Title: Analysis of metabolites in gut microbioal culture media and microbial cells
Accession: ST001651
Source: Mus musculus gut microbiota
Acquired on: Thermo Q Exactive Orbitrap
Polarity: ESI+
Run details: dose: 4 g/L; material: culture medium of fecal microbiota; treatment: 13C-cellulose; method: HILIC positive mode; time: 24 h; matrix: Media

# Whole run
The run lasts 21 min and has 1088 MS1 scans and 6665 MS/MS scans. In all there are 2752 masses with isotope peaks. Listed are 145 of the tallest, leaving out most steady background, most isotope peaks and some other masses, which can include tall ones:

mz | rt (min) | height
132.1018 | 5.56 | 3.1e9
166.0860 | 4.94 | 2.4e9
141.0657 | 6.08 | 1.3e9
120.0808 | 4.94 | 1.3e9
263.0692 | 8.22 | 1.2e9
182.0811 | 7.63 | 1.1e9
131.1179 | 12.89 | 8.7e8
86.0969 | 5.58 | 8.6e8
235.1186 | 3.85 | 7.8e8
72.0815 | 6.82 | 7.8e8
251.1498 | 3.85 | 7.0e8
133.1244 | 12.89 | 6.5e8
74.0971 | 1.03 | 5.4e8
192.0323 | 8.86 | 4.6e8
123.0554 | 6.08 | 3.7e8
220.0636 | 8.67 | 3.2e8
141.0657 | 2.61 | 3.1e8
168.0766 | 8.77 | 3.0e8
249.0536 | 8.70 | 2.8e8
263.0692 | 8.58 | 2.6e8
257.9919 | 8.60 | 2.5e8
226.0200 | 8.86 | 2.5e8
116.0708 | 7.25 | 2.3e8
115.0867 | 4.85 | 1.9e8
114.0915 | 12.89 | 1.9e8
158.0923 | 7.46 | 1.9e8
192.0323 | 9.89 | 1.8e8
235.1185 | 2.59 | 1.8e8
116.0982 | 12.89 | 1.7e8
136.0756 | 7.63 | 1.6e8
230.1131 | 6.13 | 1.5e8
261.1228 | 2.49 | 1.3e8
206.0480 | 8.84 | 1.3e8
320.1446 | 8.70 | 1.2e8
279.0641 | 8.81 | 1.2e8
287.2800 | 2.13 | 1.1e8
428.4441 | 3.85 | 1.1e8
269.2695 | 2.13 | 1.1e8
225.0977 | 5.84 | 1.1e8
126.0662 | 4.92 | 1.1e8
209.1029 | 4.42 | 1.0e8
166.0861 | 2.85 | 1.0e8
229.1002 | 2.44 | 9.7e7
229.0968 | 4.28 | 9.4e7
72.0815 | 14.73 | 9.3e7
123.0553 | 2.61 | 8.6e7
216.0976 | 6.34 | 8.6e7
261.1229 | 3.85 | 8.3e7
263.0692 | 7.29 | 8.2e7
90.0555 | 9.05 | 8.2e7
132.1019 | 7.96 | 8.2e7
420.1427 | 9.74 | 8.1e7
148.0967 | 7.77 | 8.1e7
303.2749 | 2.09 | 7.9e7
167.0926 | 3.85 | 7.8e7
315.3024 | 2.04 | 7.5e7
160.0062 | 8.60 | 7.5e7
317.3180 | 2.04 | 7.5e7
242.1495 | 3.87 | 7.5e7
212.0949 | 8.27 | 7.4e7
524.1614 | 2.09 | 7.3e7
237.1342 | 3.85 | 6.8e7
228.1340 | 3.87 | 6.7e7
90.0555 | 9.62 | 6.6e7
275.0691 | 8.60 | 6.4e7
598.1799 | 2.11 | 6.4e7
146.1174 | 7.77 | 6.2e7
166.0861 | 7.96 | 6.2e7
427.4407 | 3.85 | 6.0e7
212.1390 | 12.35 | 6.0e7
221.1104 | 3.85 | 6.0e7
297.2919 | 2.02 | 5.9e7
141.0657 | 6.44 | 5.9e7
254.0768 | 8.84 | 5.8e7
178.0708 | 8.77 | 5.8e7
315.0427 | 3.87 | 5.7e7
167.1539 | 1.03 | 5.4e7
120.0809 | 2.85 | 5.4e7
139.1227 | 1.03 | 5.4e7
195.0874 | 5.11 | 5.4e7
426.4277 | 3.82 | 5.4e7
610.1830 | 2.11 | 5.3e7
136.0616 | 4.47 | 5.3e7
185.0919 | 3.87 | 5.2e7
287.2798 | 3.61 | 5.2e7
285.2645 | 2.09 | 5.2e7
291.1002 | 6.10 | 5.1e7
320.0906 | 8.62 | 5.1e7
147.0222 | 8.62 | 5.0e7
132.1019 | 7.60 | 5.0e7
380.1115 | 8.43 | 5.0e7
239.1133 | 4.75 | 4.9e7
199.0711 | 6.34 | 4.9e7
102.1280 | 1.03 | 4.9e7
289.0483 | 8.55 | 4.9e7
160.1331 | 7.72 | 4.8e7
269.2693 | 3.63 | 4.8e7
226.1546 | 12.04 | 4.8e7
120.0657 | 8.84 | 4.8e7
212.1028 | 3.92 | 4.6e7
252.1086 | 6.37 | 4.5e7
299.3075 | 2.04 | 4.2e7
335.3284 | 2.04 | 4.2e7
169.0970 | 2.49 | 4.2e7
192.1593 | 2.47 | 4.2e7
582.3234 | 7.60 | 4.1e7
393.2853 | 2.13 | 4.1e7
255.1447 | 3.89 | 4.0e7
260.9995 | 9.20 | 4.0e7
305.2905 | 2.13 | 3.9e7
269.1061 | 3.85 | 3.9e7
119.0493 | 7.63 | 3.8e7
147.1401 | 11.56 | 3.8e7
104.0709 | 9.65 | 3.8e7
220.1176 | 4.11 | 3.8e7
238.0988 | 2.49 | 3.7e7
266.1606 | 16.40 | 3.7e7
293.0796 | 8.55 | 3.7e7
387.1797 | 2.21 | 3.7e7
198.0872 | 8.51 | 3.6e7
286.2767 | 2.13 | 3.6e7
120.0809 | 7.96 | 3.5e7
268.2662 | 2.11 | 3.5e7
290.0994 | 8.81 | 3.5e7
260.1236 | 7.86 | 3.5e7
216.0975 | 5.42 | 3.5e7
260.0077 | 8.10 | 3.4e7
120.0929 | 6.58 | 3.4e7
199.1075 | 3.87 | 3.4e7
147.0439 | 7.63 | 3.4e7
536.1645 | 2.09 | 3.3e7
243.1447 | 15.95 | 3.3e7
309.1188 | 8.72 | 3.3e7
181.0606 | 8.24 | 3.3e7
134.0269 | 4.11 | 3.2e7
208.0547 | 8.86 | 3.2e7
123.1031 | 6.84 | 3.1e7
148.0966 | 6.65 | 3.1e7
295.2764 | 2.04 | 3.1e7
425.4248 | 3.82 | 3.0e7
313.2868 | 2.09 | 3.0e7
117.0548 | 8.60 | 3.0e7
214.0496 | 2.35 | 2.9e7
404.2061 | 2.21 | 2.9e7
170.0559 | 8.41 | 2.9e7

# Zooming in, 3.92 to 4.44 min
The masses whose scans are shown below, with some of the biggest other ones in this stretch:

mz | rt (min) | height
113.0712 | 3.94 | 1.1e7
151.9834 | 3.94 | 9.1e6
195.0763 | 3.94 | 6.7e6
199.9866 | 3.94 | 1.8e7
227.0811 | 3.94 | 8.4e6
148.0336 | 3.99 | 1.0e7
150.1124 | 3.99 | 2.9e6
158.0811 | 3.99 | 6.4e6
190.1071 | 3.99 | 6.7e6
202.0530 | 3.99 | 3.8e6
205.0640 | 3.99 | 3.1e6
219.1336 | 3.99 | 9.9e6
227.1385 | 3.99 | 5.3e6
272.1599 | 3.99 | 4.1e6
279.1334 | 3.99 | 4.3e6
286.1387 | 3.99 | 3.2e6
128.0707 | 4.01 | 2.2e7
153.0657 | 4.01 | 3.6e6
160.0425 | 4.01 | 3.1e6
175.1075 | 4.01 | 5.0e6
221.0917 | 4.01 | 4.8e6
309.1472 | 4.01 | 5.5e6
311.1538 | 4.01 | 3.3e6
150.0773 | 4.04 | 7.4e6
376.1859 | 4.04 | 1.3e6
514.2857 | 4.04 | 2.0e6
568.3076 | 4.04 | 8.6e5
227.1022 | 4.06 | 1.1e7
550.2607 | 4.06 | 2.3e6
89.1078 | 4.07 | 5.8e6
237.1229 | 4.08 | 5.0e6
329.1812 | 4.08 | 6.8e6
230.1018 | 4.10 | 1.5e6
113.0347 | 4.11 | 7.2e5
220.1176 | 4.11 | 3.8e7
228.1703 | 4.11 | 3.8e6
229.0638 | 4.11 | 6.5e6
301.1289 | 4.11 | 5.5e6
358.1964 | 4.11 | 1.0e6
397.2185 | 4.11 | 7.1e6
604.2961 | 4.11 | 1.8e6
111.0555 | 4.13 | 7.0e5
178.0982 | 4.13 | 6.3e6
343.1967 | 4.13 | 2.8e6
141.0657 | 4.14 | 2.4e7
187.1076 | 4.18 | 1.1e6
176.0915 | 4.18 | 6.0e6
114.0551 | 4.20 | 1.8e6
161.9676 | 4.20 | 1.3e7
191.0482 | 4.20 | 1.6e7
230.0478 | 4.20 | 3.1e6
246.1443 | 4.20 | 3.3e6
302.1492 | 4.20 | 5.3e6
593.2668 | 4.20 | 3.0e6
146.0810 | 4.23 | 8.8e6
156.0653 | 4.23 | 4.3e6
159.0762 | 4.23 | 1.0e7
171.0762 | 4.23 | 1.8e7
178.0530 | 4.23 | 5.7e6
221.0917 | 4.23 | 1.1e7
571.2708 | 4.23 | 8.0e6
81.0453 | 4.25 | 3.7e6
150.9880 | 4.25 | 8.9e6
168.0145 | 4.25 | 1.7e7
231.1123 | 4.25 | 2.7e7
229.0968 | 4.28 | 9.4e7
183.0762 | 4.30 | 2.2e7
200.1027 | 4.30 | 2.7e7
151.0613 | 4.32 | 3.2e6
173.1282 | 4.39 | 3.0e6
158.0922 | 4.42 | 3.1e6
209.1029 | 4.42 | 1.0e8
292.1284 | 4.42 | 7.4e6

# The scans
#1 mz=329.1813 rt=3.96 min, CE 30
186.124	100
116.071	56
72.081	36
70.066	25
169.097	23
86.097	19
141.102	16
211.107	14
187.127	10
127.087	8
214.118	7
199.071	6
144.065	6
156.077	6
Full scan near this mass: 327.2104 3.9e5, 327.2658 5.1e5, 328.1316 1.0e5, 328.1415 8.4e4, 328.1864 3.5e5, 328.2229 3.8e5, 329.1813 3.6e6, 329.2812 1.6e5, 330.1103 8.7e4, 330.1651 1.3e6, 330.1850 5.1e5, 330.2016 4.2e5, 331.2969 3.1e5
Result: C14H25N4O5+; most likely C14H24N4O5 as [M+H]+. No structure assigned. Likely class: Carboxylic acids and derivatives.
Assigned peaks: 70.066 C4H8N+ | 72.081 C4H10N+ | 86.097 C5H12N+ | 116.071 C5H10NO2+ | 127.087 C6H11N2O+ | 141.102 C7H13N2O+ | 144.065 C6H10NO3+ | 156.077 C6H10N3O2+ | 169.097 C8H13N2O2+ | 186.124 C8H16N3O2+ | 199.071 C8H11N2O4+ | 211.107 C10H15N2O3+ | 214.118 C9H16N3O3+
Structure candidates for C14H24N4O5 [M+H]+, most likely first: 0.55 Asn-Val-Pro, CC(C)C(NC(=O)C(N)CC(N)=O)C(=O)N1CCCC1C(=O)O | 0.45 none of these

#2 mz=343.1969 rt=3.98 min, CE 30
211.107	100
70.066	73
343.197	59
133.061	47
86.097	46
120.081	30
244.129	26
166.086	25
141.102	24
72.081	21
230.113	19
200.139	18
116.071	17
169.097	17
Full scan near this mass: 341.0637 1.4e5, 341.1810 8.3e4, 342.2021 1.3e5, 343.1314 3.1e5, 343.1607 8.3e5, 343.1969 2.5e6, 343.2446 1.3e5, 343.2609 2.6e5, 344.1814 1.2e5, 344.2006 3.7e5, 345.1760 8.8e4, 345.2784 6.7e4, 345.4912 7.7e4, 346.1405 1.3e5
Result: C15H27N4O5+; most likely C15H26N4O5 as [M+H]+. No structure assigned.
Assigned peaks: 70.066 C4H8N+ | 72.081 C4H10N+ | 86.097 C5H12N+ | 116.071 C5H10NO2+ | 120.081 C8H10N+ | 133.061 C4H9N2O3+ | 141.102 C7H13N2O+ | 166.086 C9H12NO2+ | 169.097 C8H13N2O2+ | 200.139 C9H18N3O2+ | 211.107 C10H15N2O3+ | 230.113 C9H16N3O4+ | 244.129 C10H18N3O4+ (C5H9NO lost) | 343.197 C15H27N4O5+ precursor

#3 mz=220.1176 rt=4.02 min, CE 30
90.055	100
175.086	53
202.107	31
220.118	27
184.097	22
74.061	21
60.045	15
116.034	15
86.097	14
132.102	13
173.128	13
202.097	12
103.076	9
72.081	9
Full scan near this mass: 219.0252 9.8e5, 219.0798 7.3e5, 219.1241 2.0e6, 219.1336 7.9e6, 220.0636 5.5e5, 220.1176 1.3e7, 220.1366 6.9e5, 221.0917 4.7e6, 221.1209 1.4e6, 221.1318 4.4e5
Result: [M+H]+ of C9H17NO5: pantothenic acid, CC(C)(CO)C(O)C(=O)NCCC(=O)O.
Assigned peaks: 60.045 C2H6NO+ | 72.081 C4H10N+ | 74.061 C3H8NO+ | 86.097 C5H12N+ | 90.055 C3H8NO2+ | 103.076 C5H11O2+ (*C(O)C(C)(C)CO) | 116.034 C4H6NO3+ (*C(=O)NCCC(=O)O) | 132.102 C6H14NO2+ (C3H4O3 lost) | 184.097 C9H14NO3+ (2 H2O lost) | 202.107 C9H16NO4+ (H2O lost) | 220.118 C9H18NO5+ precursor
Structure candidates for C9H17NO5 [M+H]+, most likely first: 0.92 pantothenic acid, CC(C)(CO)C(O)C(=O)NCCC(=O)O | 0.08 none of these

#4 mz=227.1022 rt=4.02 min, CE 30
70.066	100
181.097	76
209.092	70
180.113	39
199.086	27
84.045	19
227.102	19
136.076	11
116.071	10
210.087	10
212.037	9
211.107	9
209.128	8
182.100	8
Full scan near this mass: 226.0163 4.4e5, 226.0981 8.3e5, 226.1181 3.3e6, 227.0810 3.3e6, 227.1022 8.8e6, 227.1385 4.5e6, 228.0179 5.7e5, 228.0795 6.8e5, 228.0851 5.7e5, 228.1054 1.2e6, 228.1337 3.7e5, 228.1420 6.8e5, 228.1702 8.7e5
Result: Composition C10H15N2O4+; not identified further. Likely class: Carboxylic acids and derivatives.
Assigned peaks: 70.066 C4H8N+ | 84.045 C4H6NO+ | 116.071 C5H10NO2+ | 136.076 C8H10NO+ (C2H5NO3 lost) | 181.097 C9H13N2O2+ (CH2O2 lost) | 209.092 C10H13N2O3+ (H2O lost) | 227.102 C10H15N2O4+ precursor

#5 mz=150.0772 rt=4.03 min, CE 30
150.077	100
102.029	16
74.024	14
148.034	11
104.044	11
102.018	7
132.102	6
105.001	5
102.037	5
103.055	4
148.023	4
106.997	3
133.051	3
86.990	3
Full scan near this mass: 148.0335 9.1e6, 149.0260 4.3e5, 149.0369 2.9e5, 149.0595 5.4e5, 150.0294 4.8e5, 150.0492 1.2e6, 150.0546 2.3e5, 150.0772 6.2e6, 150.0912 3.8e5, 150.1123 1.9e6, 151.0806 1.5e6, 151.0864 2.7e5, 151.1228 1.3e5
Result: Neutral losses: NH3 to 133.051. By mass alone: 133.051 C6H5N4+, 103.055 C8H7+, 74.024 C2H4NO2+.

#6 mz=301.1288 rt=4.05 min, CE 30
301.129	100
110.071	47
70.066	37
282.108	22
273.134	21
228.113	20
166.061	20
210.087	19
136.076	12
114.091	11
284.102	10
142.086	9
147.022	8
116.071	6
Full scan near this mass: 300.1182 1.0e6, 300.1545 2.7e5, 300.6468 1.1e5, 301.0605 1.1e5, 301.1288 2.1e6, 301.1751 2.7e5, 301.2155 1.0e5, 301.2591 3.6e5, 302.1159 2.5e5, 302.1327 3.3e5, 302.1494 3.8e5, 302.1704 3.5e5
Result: Composition C15H17N4O3+; not identified further. Likely class: Carboxylic acids and derivatives. A better scan would help confirm this.
Assigned peaks: 70.066 C4H8N+ | 110.071 C5H8N3+ | 114.091 C6H12NO+ | 116.071 C5H10NO2+ | 136.076 C8H10NO+ | 142.086 C7H12NO2+ | 166.061 C7H8N3O2+ | 210.087 C9H12N3O3+ (C6H5N lost) | 228.113 C13H14N3O+ (C2H3NO2 lost) | 273.134 C14H17N4O2+ (CO lost) | 301.129 C15H17N4O3+ precursor
Structure candidates for C15H18N4O4 [M+H-H2O]+, most likely first: 0.19 YH dipeptide, NC(Cc1ccc(O)cc1)C(=O)NC(Cc1cnc[nH]1)C(=O)O | 0.04 histidyltyrosine, NC(Cc1cnc[nH]1)C(=O)NC(Cc1ccc(O)cc1)C(=O)O | 0.77 none of these

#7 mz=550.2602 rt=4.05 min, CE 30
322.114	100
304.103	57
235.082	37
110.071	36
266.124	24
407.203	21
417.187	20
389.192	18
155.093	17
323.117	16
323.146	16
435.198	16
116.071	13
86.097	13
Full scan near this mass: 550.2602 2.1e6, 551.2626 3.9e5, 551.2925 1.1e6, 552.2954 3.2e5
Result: By mass alone: 155.093 C6H11N4O+, 116.071 C5H10NO2+, 110.071 C5H8N3+, 86.097 C5H12N+. Possible markers: 110.071 (histidine immonium).

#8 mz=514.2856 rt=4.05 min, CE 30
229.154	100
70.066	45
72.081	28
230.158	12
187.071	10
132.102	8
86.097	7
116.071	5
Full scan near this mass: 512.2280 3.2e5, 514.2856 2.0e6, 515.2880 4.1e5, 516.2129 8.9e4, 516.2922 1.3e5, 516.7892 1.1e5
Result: Composition C23H40N5O8+; not identified further.
Assigned peaks: 70.066 C4H8N+ | 72.081 C4H10N+ | 86.097 C5H12N+ | 116.071 C5H10NO2+ | 132.102 C6H14NO2+ | 187.071 C7H11N2O4+ | 229.154 C11H21N2O3+

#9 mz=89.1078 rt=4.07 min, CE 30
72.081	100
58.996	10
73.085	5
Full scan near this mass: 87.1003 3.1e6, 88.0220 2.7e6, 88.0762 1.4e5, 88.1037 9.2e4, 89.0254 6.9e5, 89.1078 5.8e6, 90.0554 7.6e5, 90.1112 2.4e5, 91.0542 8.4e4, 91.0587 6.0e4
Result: C4H13N2+; most likely C4H12N2 as [M+H]+. No structure assigned. Likely class: Organonitrogen compounds.
Assigned peaks: 72.081 C4H10N+ (NH3 lost)
Structure candidates for C4H12N2 [M+H]+, most likely first: 0.11 Putrescine, NCCCCN | 0.05 1,1-Dimethylethylenediamine, CN(C)CCN | 0.03 N-Ethylethylenediamine, CCNCCN | 0.81 none of these

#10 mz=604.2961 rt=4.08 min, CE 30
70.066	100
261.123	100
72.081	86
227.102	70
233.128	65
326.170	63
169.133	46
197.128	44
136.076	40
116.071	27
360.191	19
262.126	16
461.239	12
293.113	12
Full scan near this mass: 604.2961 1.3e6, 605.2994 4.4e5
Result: C29H42N5O9+; most likely C29H41N5O9 as [M+H]+. No structure assigned. Likely class: Polypeptides.
Assigned peaks: 70.066 C4H8N+ | 72.081 C4H10N+ | 116.071 C5H10NO2+ | 136.076 C8H10NO+ | 169.133 C9H17N2O+ | 197.128 C10H17N2O2+ | 227.102 C10H15N2O4+ | 233.128 C13H17N2O2+ | 261.123 C14H17N2O3+ | 326.170 C15H24N3O5+ | 360.191 C19H26N3O4+ | 461.239 C23H33N4O6+
Structure candidates for C29H41N5O9 [M+H]+, most likely first: 0.56 beta-casochemotide-1, CC(C)C(NC(=O)C1CCCN1C(=O)C(N)Cc1ccc(O)cc1)C(=O)NC(CCC(=O)O)C(=O)N1CCCC1C(=O)O | 0.44 none of these

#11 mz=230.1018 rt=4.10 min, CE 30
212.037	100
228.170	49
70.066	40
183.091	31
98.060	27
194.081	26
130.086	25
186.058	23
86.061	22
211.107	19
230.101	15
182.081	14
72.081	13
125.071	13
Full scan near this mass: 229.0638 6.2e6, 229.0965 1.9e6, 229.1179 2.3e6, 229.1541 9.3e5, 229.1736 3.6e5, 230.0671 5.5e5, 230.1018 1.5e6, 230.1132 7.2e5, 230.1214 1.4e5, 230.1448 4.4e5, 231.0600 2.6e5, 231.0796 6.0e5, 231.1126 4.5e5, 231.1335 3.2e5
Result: Ion formula probably C10H16NO5+. The call may need more than this one scan. The spectrum may be mixed.

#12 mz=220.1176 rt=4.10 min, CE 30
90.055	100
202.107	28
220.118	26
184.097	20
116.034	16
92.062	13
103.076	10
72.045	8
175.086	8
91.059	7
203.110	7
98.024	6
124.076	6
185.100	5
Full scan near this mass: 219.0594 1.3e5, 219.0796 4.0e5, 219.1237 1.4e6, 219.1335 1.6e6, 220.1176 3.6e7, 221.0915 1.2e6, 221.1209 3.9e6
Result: Putatively pantothenic acid (C9H17NO5, [M+H]+): CC(C)(CO)C(O)C(=O)NCCC(=O)O. Belongs to Organooxygen compounds.
Assigned peaks: 72.045 C3H6NO+ | 90.055 C3H8NO2+ | 98.024 C4H4NO2+ | 103.076 C5H11O2+ (*C(O)C(C)(C)CO) | 116.034 C4H6NO3+ (*C(=O)NCCC(=O)O) | 124.076 C7H10NO+ | 184.097 C9H14NO3+ (2 H2O lost) | 202.107 C9H16NO4+ (H2O lost) | 220.118 C9H18NO5+ precursor

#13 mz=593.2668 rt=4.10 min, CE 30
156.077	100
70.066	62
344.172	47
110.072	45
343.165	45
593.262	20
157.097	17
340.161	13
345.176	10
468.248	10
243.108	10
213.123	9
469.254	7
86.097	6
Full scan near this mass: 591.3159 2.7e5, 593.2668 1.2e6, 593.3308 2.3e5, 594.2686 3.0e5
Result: By mass alone: 157.097 C7H13N2O2+, 156.077 C6H10N3O2+, 110.072 C5H8N3+, 86.097 C5H12N+, 70.066 C4H8N+. Possible markers: 110.072 (histidine immonium), 70.066 (proline immonium). Candidate ion formulas, none certain: C25H45N4O8S2+, score 0.48.

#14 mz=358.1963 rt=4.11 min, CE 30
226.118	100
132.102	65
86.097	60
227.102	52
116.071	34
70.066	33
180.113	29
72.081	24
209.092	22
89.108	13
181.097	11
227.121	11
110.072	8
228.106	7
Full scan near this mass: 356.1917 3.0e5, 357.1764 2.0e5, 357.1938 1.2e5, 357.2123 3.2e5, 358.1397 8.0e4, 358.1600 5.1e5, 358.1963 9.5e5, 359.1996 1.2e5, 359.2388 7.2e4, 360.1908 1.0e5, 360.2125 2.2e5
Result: C16H28N3O6+; most likely C16H27N3O6 as [M+H]+. No structure assigned.
Assigned peaks: 70.066 C4H8N+ | 72.081 C4H10N+ | 86.097 C5H12N+ | 89.108 C4H13N2+ | 110.072 C5H8N3+ | 116.071 C5H10NO2+ | 132.102 C6H14NO2+ | 180.113 C9H14N3O+ | 181.097 C9H13N2O2+ | 209.092 C10H13N2O3+ | 226.118 C10H16N3O3+ | 227.102 C10H15N2O4+

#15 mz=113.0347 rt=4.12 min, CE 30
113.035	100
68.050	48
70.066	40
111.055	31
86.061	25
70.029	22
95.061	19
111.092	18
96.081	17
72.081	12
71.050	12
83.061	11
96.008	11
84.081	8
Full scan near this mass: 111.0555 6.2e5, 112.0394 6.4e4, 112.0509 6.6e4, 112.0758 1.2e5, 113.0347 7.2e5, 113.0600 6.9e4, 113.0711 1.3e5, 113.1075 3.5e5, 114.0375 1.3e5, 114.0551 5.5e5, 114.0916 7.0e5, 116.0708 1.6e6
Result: Neutral losses: NH3 to 96.008, HNCO to 70.029. By mass alone: 96.008 C4H2NO2+, 70.029 C3H4NO+.

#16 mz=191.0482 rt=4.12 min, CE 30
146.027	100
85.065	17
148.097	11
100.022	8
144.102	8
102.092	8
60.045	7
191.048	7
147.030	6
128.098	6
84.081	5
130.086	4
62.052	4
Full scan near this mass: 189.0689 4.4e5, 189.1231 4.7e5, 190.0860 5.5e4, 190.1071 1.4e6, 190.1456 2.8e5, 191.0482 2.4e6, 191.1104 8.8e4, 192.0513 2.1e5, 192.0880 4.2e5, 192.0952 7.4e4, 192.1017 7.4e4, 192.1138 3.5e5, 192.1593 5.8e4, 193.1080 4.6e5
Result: C6H11N2O3S+; most likely C6H10N2O3S as [M+H]+. No structure assigned. Likely class: Carboxylic acids and derivatives.
Assigned peaks: 60.045 C2H6NO+ | 84.081 C5H10N+ | 85.065 C5H9O+ | 100.022 C4H6NS+ (C2H5NO3 lost) | 146.027 C5H8NO2S+ (CH3NO lost) | 191.048 C6H11N2O3S+ precursor

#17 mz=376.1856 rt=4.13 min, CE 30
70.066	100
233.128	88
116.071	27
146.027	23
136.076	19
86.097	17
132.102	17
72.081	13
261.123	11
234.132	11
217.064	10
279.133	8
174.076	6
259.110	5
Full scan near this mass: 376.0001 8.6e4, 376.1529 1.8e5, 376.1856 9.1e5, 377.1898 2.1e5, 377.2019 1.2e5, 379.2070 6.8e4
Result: Tentatively Pro-Tyr-Pro, O=C(NC(Cc1ccc(O)cc1)C(=O)N1CCCC1C(=O)O)C1CCCN1 or a related isomer (C19H25N3O5, [M+H]+).
Assigned peaks: 70.066 C4H8N+ | 72.081 C4H10N+ | 86.097 C5H12N+ | 116.071 C5H10NO2+ | 132.102 C6H14NO2+ | 136.076 C8H10NO+ | 174.076 C7H12NO4+ | 233.128 C13H17N2O2+ | 261.123 C14H17N2O3+ | 279.133 C14H19N2O4+ (C5H7NO lost)
Structure candidates for C19H25N3O5 [M+H]+, most likely first: 0.41 Pro-Tyr-Pro, O=C(NC(Cc1ccc(O)cc1)C(=O)N1CCCC1C(=O)O)C1CCCN1 | 0.59 none of these

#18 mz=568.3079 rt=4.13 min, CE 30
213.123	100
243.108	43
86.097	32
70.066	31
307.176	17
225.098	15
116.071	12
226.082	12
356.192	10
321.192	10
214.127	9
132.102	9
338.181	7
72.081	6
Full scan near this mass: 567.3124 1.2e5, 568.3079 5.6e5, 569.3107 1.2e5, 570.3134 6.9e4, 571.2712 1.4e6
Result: Tentatively CCC(C)C(NC(=O)C(CC(N)=O)NC(=O)C(N)CCC(N)=O)C(=O)N1CCCC1C(=O)N1CCCC1C(=O)O or a related isomer (C25H41N7O8, [M+H]+). Likely class: Polypeptides.
Assigned peaks: 70.066 C4H8N+ | 72.081 C4H10N+ | 86.097 C5H12N+ | 116.071 C5H10NO2+ | 132.102 C6H14NO2+ | 213.123 C10H17N2O3+ | 226.082 C9H12N3O4+ | 356.192 C15H26N5O5+
Structure candidates for C25H41N7O8 [M+H]+, most likely first: 0.32 CCC(C)C(NC(=O)C(CC(N)=O)NC(=O)C(N)CCC(N)=O)C(=O)N1CCCC1C(=O)N1CCCC1C(=O)O | 0.04 CC(C)CC(NC(=O)C(CC(N)=O)NC(=O)C(N)CCC(N)=O)C(=O)N1CCCC1C(=O)N1CCCC1C(=O)O (in silico) | 0.64 none of these

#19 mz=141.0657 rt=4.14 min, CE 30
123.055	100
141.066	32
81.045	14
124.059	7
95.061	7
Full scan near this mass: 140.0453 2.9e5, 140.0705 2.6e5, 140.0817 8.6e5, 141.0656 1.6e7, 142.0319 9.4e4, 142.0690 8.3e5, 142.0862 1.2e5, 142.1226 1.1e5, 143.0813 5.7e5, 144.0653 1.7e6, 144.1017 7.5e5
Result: Composition C6H9N2O2+; not identified further. Likely class: Azoles.
Assigned peaks: 81.045 C4H5N2+ (C2H4O2 lost) | 95.061 C5H7N2+ (CH2O2 lost) | 123.055 C6H7N2O+ (H2O lost) | 141.066 C6H9N2O2+ precursor

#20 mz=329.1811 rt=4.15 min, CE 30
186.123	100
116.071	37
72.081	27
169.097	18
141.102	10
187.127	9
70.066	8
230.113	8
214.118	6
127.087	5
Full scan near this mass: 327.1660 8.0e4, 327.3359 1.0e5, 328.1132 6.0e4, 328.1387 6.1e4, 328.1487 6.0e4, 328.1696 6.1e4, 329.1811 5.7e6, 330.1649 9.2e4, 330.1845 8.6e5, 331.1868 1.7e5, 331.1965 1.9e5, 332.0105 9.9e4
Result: C14H25N4O5+; most likely C14H24N4O5 as [M+H]+. No structure assigned. Likely class: Carboxylic acids and derivatives.
Assigned peaks: 70.066 C4H8N+ | 72.081 C4H10N+ | 116.071 C5H10NO2+ | 127.087 C6H11N2O+ | 141.102 C7H13N2O+ | 169.097 C8H13N2O2+ | 186.123 C8H16N3O2+ | 214.118 C9H16N3O3+ | 230.113 C9H16N3O4+ (C5H9NO lost)
Structure candidates for C14H24N4O5 [M+H]+, most likely first: 0.56 Asn-Val-Pro, CC(C)C(NC(=O)C(N)CC(N)=O)C(=O)N1CCCC1C(=O)O | 0.44 none of these

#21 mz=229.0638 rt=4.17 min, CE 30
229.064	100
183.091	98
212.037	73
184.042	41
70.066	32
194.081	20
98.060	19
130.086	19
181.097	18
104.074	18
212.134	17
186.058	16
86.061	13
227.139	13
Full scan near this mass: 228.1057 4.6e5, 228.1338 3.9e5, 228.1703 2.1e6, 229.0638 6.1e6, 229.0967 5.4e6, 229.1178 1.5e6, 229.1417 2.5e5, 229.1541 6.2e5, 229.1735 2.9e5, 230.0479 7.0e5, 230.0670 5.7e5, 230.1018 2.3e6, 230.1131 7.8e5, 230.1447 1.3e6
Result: Ion formula probably C9H13N2O3S+. The call may need more than this one scan. The spectrum may be mixed.
Assigned peaks: 70.066 C4H8N+ | 86.061 C4H8NO+ | 98.060 C5H8NO+ | 130.086 C6H12NO2+ (C3HNOS lost) | 181.097 C9H13N2O2+ (OS lost) | 184.042 C8H10NO2S+ (CH3NO lost) | 186.058 C8H12NO2S+ (HNCO lost) | 212.037 C9H10NO3S+ (NH3 lost) | 229.064 C9H13N2O3S+ precursor

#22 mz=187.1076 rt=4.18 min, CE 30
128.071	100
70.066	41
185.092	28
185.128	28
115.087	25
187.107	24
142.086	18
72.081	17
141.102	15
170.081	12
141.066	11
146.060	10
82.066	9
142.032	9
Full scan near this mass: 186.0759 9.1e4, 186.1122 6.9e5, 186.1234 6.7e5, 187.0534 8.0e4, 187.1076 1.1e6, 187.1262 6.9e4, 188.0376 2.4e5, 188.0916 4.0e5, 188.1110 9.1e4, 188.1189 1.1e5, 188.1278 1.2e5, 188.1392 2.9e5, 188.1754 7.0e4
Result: Composition C8H15N2O3+; not identified further. Likely class: Carboxylic acids and derivatives.
Assigned peaks: 70.066 C4H8N+ | 72.081 C4H10N+ | 82.066 C5H8N+ | 115.087 C5H11N2O+ (C3H4O2 lost) | 128.071 C6H10NO2+ (C2H5NO lost) | 141.066 C6H9N2O2+ (C2H6O lost) | 141.102 C7H13N2O+ (CH2O2 lost) | 142.086 C7H12NO2+ (CH3NO lost) | 170.081 C8H12NO3+ (NH3 lost) | 187.107 C8H15N2O3+ precursor

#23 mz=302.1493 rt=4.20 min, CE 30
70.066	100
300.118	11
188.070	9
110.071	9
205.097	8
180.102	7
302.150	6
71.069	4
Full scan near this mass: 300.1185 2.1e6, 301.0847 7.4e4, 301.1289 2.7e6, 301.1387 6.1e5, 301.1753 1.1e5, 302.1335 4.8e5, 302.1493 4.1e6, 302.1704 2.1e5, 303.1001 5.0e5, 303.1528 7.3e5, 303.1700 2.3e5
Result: C16H20N3O3+; most likely C16H19N3O3 as [M+H]+. No structure assigned. Likely class: Carboxylic acids and derivatives.
Assigned peaks: 70.066 C4H8N+ | 110.071 C5H8N3+ | 180.102 C10H14NO2+ | 188.070 C11H10NO2+ | 205.097 C11H13N2O2+ (C5H7NO lost) | 302.150 C16H20N3O3+ precursor
Structure candidates for C16H19N3O3 [M+H]+, most likely first: 0.50 prolyltryptophan, O=C(O)C(Cc1c[nH]c2ccccc12)NC(=O)C1CCCN1 | 0.50 none of these

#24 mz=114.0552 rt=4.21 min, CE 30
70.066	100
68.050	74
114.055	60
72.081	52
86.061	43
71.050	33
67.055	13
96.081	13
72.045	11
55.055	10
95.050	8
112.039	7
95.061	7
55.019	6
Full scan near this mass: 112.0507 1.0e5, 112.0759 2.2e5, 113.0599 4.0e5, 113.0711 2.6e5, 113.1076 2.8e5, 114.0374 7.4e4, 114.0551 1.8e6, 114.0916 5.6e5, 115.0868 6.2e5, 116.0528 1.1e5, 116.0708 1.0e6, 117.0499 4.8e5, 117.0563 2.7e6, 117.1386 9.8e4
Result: C5H8NO2+; most likely C5H7NO2 as [M+H]+. No structure assigned.
Assigned peaks: 55.019 C3H3O+ (C2H5NO lost) | 55.055 C4H7+ (CHNO2 lost) | 68.050 C4H6N+ (CH2O2 lost) | 70.066 C4H8N+ (CO2 lost) | 71.050 C4H7O+ (HNCO lost) | 72.045 C3H6NO+ (C2H2O lost) | 86.061 C4H8NO+ (CO lost) | 114.055 C5H8NO2+ precursor

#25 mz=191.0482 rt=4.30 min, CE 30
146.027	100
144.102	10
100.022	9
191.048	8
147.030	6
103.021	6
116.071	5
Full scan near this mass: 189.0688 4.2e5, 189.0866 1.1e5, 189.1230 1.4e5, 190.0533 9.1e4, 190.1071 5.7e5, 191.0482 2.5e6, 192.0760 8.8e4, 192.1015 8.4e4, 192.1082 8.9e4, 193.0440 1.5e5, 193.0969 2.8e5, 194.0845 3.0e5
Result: C6H11N2O3S+; most likely C6H10N2O3S as [M+H]+. No structure assigned. Likely class: Carboxylic acids and derivatives.
Assigned peaks: 100.022 C4H6NS+ (C2H5NO3 lost) | 103.021 C4H7OS+ (C2H4N2O2 lost) | 116.071 C5H10NO2+ (CHNOS lost) | 146.027 C5H8NO2S+ (CH3NO lost) | 191.048 C6H11N2O3S+ precursor

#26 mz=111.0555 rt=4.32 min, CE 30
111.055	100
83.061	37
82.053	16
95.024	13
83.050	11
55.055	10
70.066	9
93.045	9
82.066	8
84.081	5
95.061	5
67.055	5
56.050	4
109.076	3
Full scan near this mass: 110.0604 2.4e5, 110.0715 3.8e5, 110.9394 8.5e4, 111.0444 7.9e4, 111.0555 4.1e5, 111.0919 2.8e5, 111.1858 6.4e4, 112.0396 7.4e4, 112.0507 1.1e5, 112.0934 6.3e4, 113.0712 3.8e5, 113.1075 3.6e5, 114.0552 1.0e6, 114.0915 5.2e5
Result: C5H7N2O+; most likely C5H6N2O as [M+H]+. No structure assigned. A better scan would help confirm this. The spectrum may be mixed.
Assigned peaks: 55.055 C4H7+ (CN2O lost) | 56.050 C3H6N+ (C2HNO lost) | 83.061 C4H7N2+ (CO lost) | 93.045 C5H5N2+ (H2O lost) | 95.024 C4H3N2O+ (CH4 lost) | 111.055 C5H7N2O+ precursor

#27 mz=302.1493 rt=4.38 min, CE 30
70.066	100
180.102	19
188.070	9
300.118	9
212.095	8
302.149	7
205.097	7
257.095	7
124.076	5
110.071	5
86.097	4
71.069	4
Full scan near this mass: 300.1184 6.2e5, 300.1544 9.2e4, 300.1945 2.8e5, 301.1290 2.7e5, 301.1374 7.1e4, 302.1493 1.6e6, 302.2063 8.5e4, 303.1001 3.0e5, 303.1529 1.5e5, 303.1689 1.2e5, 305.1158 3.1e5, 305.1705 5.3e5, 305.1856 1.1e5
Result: C16H20N3O3+; most likely C16H19N3O3 as [M+H]+. No structure assigned. Likely class: Carboxylic acids and derivatives.
Assigned peaks: 70.066 C4H8N+ | 86.097 C5H12N+ | 110.071 C5H8N3+ | 124.076 C7H10NO+ | 180.102 C10H14NO2+ | 188.070 C11H10NO2+ | 205.097 C11H13N2O2+ (C5H7NO lost) | 302.149 C16H20N3O3+ precursor
Structure candidates for C16H19N3O3 [M+H]+, most likely first: 0.50 prolyltryptophan, O=C(O)C(Cc1c[nH]c2ccccc12)NC(=O)C1CCCN1 | 0.50 none of these

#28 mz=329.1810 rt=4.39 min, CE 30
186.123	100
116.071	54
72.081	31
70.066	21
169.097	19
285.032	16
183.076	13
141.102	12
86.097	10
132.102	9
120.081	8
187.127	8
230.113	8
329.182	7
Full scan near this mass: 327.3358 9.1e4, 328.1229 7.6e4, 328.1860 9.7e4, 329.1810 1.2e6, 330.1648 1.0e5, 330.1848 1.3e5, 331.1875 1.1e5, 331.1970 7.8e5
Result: C14H25N4O5+; most likely C14H24N4O5 as [M+H]+. No structure assigned. Likely class: Carboxylic acids and derivatives.
Assigned peaks: 70.066 C4H8N+ | 72.081 C4H10N+ | 86.097 C5H12N+ | 116.071 C5H10NO2+ | 120.081 C8H10N+ | 132.102 C6H14NO2+ | 141.102 C7H13N2O+ | 169.097 C8H13N2O2+ | 183.076 C8H11N2O3+ | 186.123 C8H16N3O2+ | 230.113 C9H16N3O4+ (C5H9NO lost) | 329.182 C14H25N4O5+ precursor
Structure candidates for C14H24N4O5 [M+H]+, most likely first: 0.54 Asn-Val-Pro, CC(C)C(NC(=O)C(N)CC(N)=O)C(=O)N1CCCC1C(=O)O | 0.46 none of these

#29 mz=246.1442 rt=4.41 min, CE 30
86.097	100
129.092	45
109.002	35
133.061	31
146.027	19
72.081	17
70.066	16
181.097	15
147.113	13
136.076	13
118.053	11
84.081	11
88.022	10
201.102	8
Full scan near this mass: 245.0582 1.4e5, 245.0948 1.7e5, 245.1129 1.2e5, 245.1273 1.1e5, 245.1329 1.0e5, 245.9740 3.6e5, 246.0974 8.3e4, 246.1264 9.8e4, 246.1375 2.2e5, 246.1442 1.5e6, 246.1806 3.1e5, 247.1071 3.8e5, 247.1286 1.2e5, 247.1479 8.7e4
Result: C10H20N3O4+; most likely C10H19N3O4 as [M+H]+. No structure assigned. Likely class: Carboxylic acids and derivatives.
Assigned peaks: 70.066 C4H8N+ | 72.081 C4H10N+ | 84.081 C5H10N+ | 86.097 C5H12N+ | 118.053 C7H6N2+• | 129.092 C7H13O2+ | 133.061 C4H9N2O3+ | 136.076 C8H10NO+ | 147.113 C6H15N2O2+ (C4H5NO2 lost) | 181.097 C9H13N2O2+

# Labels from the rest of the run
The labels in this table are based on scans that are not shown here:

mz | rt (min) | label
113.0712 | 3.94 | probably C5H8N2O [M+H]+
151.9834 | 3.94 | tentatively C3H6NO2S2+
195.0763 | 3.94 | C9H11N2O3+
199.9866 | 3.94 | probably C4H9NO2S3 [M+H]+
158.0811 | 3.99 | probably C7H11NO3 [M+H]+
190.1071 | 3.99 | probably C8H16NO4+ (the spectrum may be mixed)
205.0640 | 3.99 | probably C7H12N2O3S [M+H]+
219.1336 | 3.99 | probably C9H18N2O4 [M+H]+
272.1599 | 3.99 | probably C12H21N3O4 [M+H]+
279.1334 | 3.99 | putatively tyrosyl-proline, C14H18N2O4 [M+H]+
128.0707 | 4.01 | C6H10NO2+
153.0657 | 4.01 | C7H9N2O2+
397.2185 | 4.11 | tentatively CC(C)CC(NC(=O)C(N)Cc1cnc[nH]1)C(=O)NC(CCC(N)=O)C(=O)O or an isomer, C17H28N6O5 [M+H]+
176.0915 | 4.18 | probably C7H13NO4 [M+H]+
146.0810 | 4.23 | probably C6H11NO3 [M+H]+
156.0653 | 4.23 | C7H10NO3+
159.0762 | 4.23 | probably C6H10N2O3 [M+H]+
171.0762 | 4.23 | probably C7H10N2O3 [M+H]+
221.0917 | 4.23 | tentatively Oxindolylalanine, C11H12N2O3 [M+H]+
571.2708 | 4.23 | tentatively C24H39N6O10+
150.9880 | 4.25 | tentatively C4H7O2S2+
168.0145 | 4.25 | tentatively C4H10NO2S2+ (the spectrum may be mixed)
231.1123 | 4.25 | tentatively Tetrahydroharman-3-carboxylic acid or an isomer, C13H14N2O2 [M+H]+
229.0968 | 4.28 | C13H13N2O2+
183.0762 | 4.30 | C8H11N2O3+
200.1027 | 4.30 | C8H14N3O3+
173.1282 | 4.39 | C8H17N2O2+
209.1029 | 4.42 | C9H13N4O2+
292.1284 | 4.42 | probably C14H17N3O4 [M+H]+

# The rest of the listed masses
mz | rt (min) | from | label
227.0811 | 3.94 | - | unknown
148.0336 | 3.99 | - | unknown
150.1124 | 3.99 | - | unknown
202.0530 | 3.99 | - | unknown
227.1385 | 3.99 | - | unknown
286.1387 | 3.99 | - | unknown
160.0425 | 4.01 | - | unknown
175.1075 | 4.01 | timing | probably [M+NH4]+ of the molecule that gives 158.0811 (C7H11NO3)
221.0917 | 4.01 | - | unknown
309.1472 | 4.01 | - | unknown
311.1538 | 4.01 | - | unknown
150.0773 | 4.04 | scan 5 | unknown
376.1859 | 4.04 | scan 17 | tentatively Pro-Tyr-Pro or an isomer, C19H25N3O5 [M+H]+
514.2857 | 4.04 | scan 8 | C23H40N5O8+
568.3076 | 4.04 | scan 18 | tentatively CCC(C)C(NC(=O)C(CC(N)=O)NC(=O)C(N)CCC(N)=O)C(=O)N1CCCC1C(=O)N1CCCC1C(=O)O or an isomer, C25H41N7O8 [M+H]+
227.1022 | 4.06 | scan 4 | C10H15N2O4+
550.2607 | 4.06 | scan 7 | unknown
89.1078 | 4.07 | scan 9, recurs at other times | probably C4H12N2 [M+H]+ (perhaps background, or a peak's tail)
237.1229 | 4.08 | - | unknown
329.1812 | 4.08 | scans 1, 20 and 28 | probably C14H24N4O5 [M+H]+
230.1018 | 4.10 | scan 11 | tentatively C10H16NO5+ (the spectrum may be mixed)
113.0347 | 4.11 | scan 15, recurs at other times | unknown (perhaps background, or a peak's tail)
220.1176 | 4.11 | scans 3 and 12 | pantothenic acid, C9H17NO5 [M+H]+
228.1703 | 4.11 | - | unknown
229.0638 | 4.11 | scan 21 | tentatively C9H13N2O3S+ (the spectrum may be mixed)
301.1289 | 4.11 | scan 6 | probably C15H17N4O3+
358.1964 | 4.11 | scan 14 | probably C16H27N3O6 [M+H]+
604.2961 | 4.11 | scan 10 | probably C29H41N5O9 [M+H]+
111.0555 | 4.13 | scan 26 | probably C5H6N2O [M+H]+ (the spectrum may be mixed)
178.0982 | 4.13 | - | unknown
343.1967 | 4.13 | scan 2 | probably C15H26N4O5 [M+H]+
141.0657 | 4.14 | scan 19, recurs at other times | C6H9N2O2+ (perhaps background, or a peak's tail)
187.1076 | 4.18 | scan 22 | C8H15N2O3+
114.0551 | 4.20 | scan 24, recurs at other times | probably C5H7NO2 [M+H]+ (perhaps background, or a peak's tail)
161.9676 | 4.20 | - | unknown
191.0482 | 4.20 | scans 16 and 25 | probably C6H10N2O3S [M+H]+
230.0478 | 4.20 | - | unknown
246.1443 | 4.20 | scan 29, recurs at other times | probably C10H19N3O4 [M+H]+ (perhaps background, or a peak's tail)
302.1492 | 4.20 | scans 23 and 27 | probably C16H19N3O3 [M+H]+
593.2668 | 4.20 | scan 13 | unknown
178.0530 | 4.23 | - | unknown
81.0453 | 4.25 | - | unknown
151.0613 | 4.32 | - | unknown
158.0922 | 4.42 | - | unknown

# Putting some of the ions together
- At 3.99 min, 2 masses probably come from one molecule, C7H11NO3: 158.0811 [M+H]+ and 175.1075 [M+NH4]+.